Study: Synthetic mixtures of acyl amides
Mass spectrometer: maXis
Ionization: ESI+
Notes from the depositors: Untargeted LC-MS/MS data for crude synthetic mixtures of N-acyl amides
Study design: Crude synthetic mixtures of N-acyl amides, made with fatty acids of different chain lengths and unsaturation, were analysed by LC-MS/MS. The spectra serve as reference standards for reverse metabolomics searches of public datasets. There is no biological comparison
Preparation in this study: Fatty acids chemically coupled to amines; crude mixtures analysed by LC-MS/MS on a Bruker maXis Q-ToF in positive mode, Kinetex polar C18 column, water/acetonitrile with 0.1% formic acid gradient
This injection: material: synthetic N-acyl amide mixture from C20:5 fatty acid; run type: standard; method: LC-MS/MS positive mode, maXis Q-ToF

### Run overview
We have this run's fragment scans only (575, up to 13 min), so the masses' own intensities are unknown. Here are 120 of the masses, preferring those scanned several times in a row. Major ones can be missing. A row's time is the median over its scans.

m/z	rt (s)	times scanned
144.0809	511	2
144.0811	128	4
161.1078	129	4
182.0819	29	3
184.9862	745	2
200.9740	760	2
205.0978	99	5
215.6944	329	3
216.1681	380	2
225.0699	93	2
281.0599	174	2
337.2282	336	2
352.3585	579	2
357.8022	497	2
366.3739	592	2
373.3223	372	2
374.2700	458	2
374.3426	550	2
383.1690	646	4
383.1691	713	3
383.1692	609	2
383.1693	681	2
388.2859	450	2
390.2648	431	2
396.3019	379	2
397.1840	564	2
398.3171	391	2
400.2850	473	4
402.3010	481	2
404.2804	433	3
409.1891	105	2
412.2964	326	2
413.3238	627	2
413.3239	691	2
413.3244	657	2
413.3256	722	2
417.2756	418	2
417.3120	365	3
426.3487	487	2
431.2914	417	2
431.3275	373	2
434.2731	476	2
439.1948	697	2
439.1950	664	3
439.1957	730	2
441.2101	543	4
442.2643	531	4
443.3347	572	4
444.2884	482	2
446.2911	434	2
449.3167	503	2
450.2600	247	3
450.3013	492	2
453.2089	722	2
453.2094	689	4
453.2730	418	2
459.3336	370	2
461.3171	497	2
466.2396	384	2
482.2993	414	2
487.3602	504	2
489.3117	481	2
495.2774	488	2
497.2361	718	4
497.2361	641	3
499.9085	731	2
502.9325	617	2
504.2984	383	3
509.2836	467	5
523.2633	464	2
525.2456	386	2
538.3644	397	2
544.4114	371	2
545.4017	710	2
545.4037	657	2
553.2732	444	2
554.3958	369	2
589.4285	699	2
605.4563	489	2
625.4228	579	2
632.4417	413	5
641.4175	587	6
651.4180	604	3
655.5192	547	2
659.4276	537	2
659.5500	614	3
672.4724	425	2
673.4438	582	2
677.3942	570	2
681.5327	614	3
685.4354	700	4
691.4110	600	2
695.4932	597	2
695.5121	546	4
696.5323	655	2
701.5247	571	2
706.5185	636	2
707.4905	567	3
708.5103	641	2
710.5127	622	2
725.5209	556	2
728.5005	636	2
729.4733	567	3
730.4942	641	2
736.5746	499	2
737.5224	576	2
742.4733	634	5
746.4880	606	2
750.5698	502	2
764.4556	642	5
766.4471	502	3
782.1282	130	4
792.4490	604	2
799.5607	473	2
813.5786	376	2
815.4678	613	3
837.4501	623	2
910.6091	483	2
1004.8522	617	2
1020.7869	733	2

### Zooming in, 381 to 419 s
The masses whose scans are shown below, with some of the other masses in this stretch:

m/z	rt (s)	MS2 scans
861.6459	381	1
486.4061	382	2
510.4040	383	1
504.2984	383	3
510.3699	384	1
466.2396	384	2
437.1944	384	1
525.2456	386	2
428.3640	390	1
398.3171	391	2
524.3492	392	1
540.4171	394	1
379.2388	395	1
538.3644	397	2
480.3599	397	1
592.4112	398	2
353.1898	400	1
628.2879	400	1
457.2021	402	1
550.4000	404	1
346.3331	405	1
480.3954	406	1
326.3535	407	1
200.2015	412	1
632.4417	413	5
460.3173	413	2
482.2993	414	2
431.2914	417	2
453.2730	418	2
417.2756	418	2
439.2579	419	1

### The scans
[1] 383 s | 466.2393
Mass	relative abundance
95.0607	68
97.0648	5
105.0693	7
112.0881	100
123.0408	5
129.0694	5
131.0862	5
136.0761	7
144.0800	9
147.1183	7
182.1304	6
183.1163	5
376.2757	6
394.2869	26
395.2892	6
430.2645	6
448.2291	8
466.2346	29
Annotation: Fragments with one fitting formula: 136.0761 C8H10NO+, 131.0862 C10H11+, 97.0648 C6H9O+, 95.0607 C5H7N2+.

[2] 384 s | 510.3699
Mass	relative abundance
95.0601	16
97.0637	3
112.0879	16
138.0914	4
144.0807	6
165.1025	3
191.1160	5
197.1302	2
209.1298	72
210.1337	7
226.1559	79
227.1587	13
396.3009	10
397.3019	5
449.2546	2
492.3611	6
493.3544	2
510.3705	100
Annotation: Ion formula probably C31H48N3O3+. Estimated probability 0.52.
Fragment ions:
  95.0601 = C5H7N2+
  112.0879 = C5H10N3+
  138.0914 = C8H12NO+
  144.0807 = C10H10N+
  209.1298 = C11H17N2O2+
  226.1559 = C11H20N3O2+
  396.3009 = C25H38N3O+ (C6H10O2 lost)
  492.3611 = C31H46N3O2+ (H2O lost)
  510.3705 = C31H48N3O3+ (precursor)

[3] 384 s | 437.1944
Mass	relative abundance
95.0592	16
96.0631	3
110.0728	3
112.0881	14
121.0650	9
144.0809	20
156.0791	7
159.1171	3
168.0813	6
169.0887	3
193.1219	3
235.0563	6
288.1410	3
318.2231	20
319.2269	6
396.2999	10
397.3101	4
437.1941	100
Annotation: Ion formula C24H30NaO6+; adduct and structure open. Another ion of the same compound would help confirm this.

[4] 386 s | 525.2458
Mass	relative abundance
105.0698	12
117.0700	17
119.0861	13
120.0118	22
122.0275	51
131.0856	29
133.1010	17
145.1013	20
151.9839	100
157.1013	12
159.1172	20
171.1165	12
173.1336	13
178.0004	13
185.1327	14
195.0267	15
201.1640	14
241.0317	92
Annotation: Fragments with one fitting formula: 173.1336 C13H17+, 171.1165 C13H15+, 159.1172 C12H15+, 157.1013 C12H13+, 145.1013 C11H13+, 133.1010 C10H13+, 131.0856 C10H11+, 119.0861 C9H11+, 117.0700 C9H9+, 105.0698 C8H9+. Formula candidates: C26H41N2O5S2+, score 0.15.

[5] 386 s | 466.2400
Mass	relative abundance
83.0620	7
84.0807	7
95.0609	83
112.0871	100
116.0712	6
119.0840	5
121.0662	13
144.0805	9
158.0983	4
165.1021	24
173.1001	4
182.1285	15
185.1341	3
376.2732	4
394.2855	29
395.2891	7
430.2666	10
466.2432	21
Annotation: Fragments with one fitting formula: 144.0805 C10H10N+, 116.0712 C5H10NO2+, 112.0871 C5H10N3+, 95.0609 C5H7N2+, 84.0807 C5H10N+.

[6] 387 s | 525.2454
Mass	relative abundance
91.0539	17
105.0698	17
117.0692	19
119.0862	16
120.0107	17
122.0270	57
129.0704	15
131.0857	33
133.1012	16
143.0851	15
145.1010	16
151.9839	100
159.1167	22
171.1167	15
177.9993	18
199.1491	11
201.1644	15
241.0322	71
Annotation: Fragments with one fitting formula: 171.1167 C13H15+, 159.1167 C12H15+, 145.1010 C11H13+, 143.0851 C11H11+, 133.1012 C10H13+, 131.0857 C10H11+, 129.0704 C10H9+, 119.0862 C9H11+, 105.0698 C8H9+, 91.0539 C7H7+. Commonly read as 91.0539 (benzyl or tropylium), though other structures fit. Formula candidates: C26H41N2O5S2+, score 0.25.

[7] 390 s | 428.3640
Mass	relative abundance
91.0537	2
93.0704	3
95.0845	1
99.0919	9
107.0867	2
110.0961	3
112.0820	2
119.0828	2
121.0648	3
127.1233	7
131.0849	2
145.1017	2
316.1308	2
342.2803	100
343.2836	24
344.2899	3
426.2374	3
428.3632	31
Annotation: Ion formula C27H46N3O+; adduct and structure open. Estimated probability 0.96.
Fragment ions:
  99.0919 = C5H11N2+
  127.1233 = C7H15N2+
  342.2803 = C23H36NO+ (C4H10N2 lost)
  428.3632 = C27H46N3O+ (precursor)

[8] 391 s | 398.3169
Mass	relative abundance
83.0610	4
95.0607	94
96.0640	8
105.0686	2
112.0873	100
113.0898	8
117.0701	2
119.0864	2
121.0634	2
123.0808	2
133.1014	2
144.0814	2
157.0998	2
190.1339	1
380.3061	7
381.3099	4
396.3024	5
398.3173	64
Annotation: Ion C25H40N3O+, likely [M+H]+ of C25H39N3O; structure open. Estimated probability 0.95. Likely class: Fatty Acyls.
Fragment ions:
  95.0607 = C5H7N2+
  112.0873 = C5H10N3+
  380.3061 = C25H38N3+ (H2O lost)
  398.3173 = C25H40N3O+ (precursor)

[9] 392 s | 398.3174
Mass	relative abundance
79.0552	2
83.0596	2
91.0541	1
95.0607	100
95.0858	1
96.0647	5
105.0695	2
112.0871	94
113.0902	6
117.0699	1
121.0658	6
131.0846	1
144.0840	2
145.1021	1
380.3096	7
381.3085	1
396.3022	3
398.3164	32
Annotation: Ion C25H40N3O+, likely [M+H]+ of C25H39N3O; structure open. Estimated probability 0.95. Likely class: Fatty Acyls.
Fragment ions:
  95.0607 = C5H7N2+
  112.0871 = C5H10N3+
  121.0658 = C8H9O+
  398.3164 = C25H40N3O+ (precursor)

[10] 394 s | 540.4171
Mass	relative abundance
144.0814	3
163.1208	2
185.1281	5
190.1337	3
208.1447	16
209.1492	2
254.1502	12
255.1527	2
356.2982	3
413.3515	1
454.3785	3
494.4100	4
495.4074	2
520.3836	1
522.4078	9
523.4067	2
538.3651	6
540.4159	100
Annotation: Ion formula probably C33H54N3O3+. Estimated probability 0.67.
Fragment ions:
  144.0814 = C10H10N+
  185.1281 = C9H17N2O2+
  190.1337 = C11H16N3+
  208.1447 = C11H18N3O+
  254.1502 = C12H20N3O3+
  454.3785 = C29H48N3O+ (C4H6O2 lost)
  494.4100 = C32H52N3O+ (CH2O2 lost)
  522.4078 = C33H52N3O2+ (H2O lost)
  540.4159 = C33H54N3O3+ (precursor)

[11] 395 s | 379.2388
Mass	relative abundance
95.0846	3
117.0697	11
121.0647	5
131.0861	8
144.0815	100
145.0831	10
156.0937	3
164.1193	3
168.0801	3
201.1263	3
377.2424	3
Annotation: Ion formula probably C24H31N2O2+. Estimated probability 0.84.
Fragment ions:
  117.0697 = C9H9+
  121.0647 = C8H9O+
  131.0861 = C10H11+
  144.0815 = C10H10N+

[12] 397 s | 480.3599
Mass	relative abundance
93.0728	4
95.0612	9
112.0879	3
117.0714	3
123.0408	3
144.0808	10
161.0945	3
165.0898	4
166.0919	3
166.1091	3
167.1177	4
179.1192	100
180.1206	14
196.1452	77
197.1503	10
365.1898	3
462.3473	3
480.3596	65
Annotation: Fragments with one fitting formula: 144.0808 C10H10N+, 95.0612 C5H7N2+.

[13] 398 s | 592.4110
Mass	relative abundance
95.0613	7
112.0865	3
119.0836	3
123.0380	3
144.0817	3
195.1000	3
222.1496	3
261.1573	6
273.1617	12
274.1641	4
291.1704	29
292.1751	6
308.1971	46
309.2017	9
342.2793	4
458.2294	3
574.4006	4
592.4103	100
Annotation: Fragments with one fitting formula: 144.0817 C10H10N+, 112.0865 C5H10N3+, 95.0613 C5H7N2+.

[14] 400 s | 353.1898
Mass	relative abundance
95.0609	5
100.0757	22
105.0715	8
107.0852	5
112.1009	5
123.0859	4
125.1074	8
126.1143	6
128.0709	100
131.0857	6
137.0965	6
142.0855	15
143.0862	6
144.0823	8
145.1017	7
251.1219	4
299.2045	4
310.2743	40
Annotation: Fragments with one fitting formula: 145.1017 C11H13+, 137.0965 C9H13O+, 131.0857 C10H11+, 128.0709 C6H10NO2+, 125.1074 C7H13N2+, 100.0757 C5H10NO+.

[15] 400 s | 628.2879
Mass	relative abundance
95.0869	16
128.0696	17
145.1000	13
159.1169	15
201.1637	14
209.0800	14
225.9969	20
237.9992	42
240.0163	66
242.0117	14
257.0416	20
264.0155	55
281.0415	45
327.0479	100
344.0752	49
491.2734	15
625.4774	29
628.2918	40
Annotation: Fragments with one fitting formula: 159.1169 C12H15+.

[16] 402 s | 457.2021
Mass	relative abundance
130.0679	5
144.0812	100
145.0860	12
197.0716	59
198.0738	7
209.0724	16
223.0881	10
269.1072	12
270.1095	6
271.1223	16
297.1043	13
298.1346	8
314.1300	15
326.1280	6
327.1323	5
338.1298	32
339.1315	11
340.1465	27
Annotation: Ion formula probably C30H25N4O+. Estimated probability 0.58.
Fragment ions:
  144.0812 = C10H10N+
  197.0716 = C12H9N2O+
  209.0724 = C13H9N2O+
  223.0881 = C14H11N2O+
  269.1072 = C19H13N2+ (C11H12N2O lost)
  298.1346 = C20H16N3+ (C10H9NO lost)
  314.1300 = C20H16N3O+ (C10H9N lost)
  338.1298 = C22H16N3O+ (C8H9N lost)
  340.1465 = C22H18N3O+ (C8H7N lost)

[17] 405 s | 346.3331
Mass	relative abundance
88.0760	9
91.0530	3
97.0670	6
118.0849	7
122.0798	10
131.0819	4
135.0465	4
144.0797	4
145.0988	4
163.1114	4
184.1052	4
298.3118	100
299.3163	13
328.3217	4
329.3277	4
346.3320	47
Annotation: Formula candidates: C20H44NO3+, score 0.81. Top candidate: [M+H]+ of C20H43NO3. If C20H44NO3+: assigned ions: 328.3217 C20H42NO2+, 298.3118 C19H40NO+, 88.0760 C4H10NO+.

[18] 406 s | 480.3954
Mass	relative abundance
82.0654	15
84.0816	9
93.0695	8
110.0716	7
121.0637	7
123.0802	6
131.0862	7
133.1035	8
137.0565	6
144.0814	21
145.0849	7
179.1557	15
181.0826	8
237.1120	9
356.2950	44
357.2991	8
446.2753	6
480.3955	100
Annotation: Fragments with one fitting formula: 144.0814 C10H10N+, 131.0862 C10H11+, 110.0716 C5H8N3+, 93.0695 C7H9+, 84.0816 C5H10N+, 82.0654 C5H8N+. Commonly read as 84.0816 (lysine or pipecolate immonium), though other structures fit.

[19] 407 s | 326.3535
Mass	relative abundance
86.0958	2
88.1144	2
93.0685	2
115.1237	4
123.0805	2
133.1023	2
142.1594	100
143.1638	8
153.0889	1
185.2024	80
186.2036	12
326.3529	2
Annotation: Ion C20H44N3+, likely [M+H]+ of C20H43N3; structure open. Estimated probability 0.75.
Fragment ions:
  142.1594 = C9H20N+ (C11H24N2 lost)
  185.2024 = C11H25N2+ (C9H19N lost)
  326.3529 = C20H44N3+ (precursor)

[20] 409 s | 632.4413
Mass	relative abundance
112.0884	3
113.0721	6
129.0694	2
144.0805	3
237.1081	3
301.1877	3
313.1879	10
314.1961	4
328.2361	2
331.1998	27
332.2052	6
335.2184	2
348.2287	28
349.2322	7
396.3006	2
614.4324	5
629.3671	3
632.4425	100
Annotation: Mass differences fit H2O to 614.4324. Fragments with one fitting formula: 144.0805 C10H10N+.

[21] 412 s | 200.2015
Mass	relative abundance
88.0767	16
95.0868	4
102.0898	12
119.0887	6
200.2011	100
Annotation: Ion formula C12H26NO+; adduct and structure open. This scan alone may not settle the call.

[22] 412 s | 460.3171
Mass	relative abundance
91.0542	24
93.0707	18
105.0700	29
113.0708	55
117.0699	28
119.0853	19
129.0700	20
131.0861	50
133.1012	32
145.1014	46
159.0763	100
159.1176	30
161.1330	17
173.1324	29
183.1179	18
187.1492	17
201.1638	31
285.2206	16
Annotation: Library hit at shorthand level: FA 20:5 amide of citrulline | C26H41N3O4 | [M+H]+.
Fragment ions:
  91.0542 = C7H7+
  93.0707 = C7H9+
  105.0700 = C8H9+
  113.0708 = C5H9N2O+
  117.0699 = C9H9+
  119.0853 = C9H11+
  129.0700 = C10H9+
  131.0861 = C10H11+
  133.1012 = C10H13+
  145.1014 = C11H13+
  159.0763 = C6H11N2O3+
  159.1176 = C12H15+
  161.1330 = C12H17+
  173.1324 = C13H17+
  183.1179 = C14H15+
  187.1492 = C14H19+
  201.1638 = C15H21+
  285.2206 = C18H27N3+•

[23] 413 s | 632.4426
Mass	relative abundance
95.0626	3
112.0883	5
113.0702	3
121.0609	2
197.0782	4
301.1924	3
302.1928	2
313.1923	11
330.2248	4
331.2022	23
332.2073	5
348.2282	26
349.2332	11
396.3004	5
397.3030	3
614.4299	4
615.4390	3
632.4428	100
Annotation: Ion C32H55FN9O3+; neutral C32H54FN9O3, RDBE 10; structure open.
Fragment ions:
  95.0626 = C2H8FN2O+
  121.0609 = C3H9N2O3+
  197.0782 = C6H9N6O2+
  614.4299 = C32H53FN9O2+ (H2O lost)
  615.4390 = C32H54FN9O2+•
  632.4428 = C32H55FN9O3+ (precursor)

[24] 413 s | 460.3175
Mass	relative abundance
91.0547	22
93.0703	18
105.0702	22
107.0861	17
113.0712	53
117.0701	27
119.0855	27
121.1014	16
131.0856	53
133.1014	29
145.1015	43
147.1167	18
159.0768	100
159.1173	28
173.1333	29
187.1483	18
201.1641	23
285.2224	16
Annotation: FA 20:5 amide of citrulline, C26H41N3O4, [M+H]+ (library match). Belongs to N-acyl amide.
Fragment ions:
  91.0547 = C7H7+
  93.0703 = C7H9+
  105.0702 = C8H9+
  107.0861 = C8H11+
  113.0712 = C5H9N2O+
  117.0701 = C9H9+
  119.0855 = C9H11+
  121.1014 = C9H13+
  131.0856 = C10H11+
  133.1014 = C10H13+
  145.1015 = C11H13+
  147.1167 = C11H15+
  159.0768 = C6H11N2O3+
  159.1173 = C12H15+
  173.1333 = C13H17+
  187.1483 = C14H19+
  201.1641 = C15H21+
  285.2224 = C20H29O+ (C6H13N3O3 lost)

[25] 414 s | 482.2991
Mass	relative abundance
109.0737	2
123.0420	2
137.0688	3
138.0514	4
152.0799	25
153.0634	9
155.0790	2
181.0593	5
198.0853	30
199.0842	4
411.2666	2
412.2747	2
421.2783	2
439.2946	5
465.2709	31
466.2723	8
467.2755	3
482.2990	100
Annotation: Comes out with scan 22, and together they fit one molecule, C26H41N3O4, as [M+H]+ there and [M+Na]+ here. The ion is then C26H41N3NaO4+.
Fragment ions:
  109.0737 = C4H10N2Na+
  123.0420 = C5H8NaO2+
  137.0688 = C5H10N2NaO+
  152.0799 = C5H11N3NaO+
  153.0634 = C5H10N2NaO2+
  155.0790 = C5H12N2NaO2+
  181.0593 = C6H10N2NaO3+
  198.0853 = C6H13N3NaO3+
  199.0842 = C10H12N2NaO+
  411.2666 = C25H35N2O3+
  439.2946 = C25H40N2NaO3+ (HNCO lost)
  482.2990 = C26H41N3NaO4+ (precursor)

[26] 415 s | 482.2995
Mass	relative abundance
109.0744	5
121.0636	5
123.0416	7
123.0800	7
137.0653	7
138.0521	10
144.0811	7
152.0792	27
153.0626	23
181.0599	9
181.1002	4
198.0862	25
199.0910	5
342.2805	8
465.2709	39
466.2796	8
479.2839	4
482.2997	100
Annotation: Comes out with scan 22, and together they fit one molecule, C26H41N3O4, as [M+H]+ there and [M+Na]+ here. That would make the ion C26H41N3NaO4+.
Fragment ions:
  109.0744 = C4H10N2Na+
  123.0416 = C5H8NaO2+
  123.0800 = C8H11O+
  144.0811 = C10H10N+
  152.0792 = C5H11N3NaO+
  198.0862 = C6H13N3NaO3+
  342.2805 = C23H36NO+ (C3H5N2NaO3 lost)
  466.2796 = C26H39N2NaO4+•
  482.2997 = C26H41N3NaO4+ (precursor)

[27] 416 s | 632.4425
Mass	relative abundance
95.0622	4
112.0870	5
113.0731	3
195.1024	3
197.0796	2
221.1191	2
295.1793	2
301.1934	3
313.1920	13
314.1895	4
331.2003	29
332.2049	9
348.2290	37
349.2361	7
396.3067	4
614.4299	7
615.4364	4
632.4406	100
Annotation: Fragments with one fitting formula: 112.0870 C5H10N3+.

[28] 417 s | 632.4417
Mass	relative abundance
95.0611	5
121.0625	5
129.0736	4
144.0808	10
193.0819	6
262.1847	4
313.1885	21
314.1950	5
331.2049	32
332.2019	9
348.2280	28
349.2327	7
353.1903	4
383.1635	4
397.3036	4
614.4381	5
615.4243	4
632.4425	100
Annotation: Fragments with one fitting formula: 144.0808 C10H10N+, 95.0611 C5H7N2+.

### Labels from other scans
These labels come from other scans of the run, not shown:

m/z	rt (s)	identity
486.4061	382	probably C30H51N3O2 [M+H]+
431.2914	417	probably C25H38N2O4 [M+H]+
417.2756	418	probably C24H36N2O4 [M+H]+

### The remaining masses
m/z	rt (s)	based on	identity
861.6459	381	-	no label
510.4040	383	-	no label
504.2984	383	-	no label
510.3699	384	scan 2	tentatively C31H48N3O3+
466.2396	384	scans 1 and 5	no label
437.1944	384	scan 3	probably C24H30NaO6+
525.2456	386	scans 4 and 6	no label
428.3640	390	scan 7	C27H46N3O+
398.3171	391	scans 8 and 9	probably C25H39N3O [M+H]+
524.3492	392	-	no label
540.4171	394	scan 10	tentatively C33H54N3O3+
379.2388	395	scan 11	tentatively C24H31N2O2+
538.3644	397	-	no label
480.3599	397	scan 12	no label
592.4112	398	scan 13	no label
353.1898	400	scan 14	no label
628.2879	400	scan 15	no label
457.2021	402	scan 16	tentatively C30H25N4O+
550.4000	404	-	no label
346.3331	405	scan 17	no label
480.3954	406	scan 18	no label
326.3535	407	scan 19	probably C20H43N3 [M+H]+
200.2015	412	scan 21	probably C12H26NO+
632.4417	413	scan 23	C32H55FN9O3+
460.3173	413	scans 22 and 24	putatively FA 20:5 amide of citrulline, C26H41N3O4 [M+H]+
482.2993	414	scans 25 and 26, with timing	probably [M+Na]+ of the molecule that gives 460.3173 (putatively FA 20:5 amide of citrulline)
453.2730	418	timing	probably [M+Na]+ of the molecule that gives 431.2914 (C25H38N2O4)
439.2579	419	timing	probably [M+Na]+ of the molecule that gives 417.2756 (C24H36N2O4)

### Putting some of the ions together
- At 413 s, 2 masses probably come from one molecule, putatively FA 20:5 amide of citrulline (C26H41N3O4): 460.3173 [M+H]+ and 482.2993 [M+Na]+.
- At 417 s, 2 masses probably come from one molecule, C25H38N2O4: 431.2914 [M+H]+ and 453.2730 [M+Na]+.
- At 418 s, 2 masses probably come from one molecule, C24H36N2O4: 417.2756 [M+H]+ and 439.2579 [M+Na]+.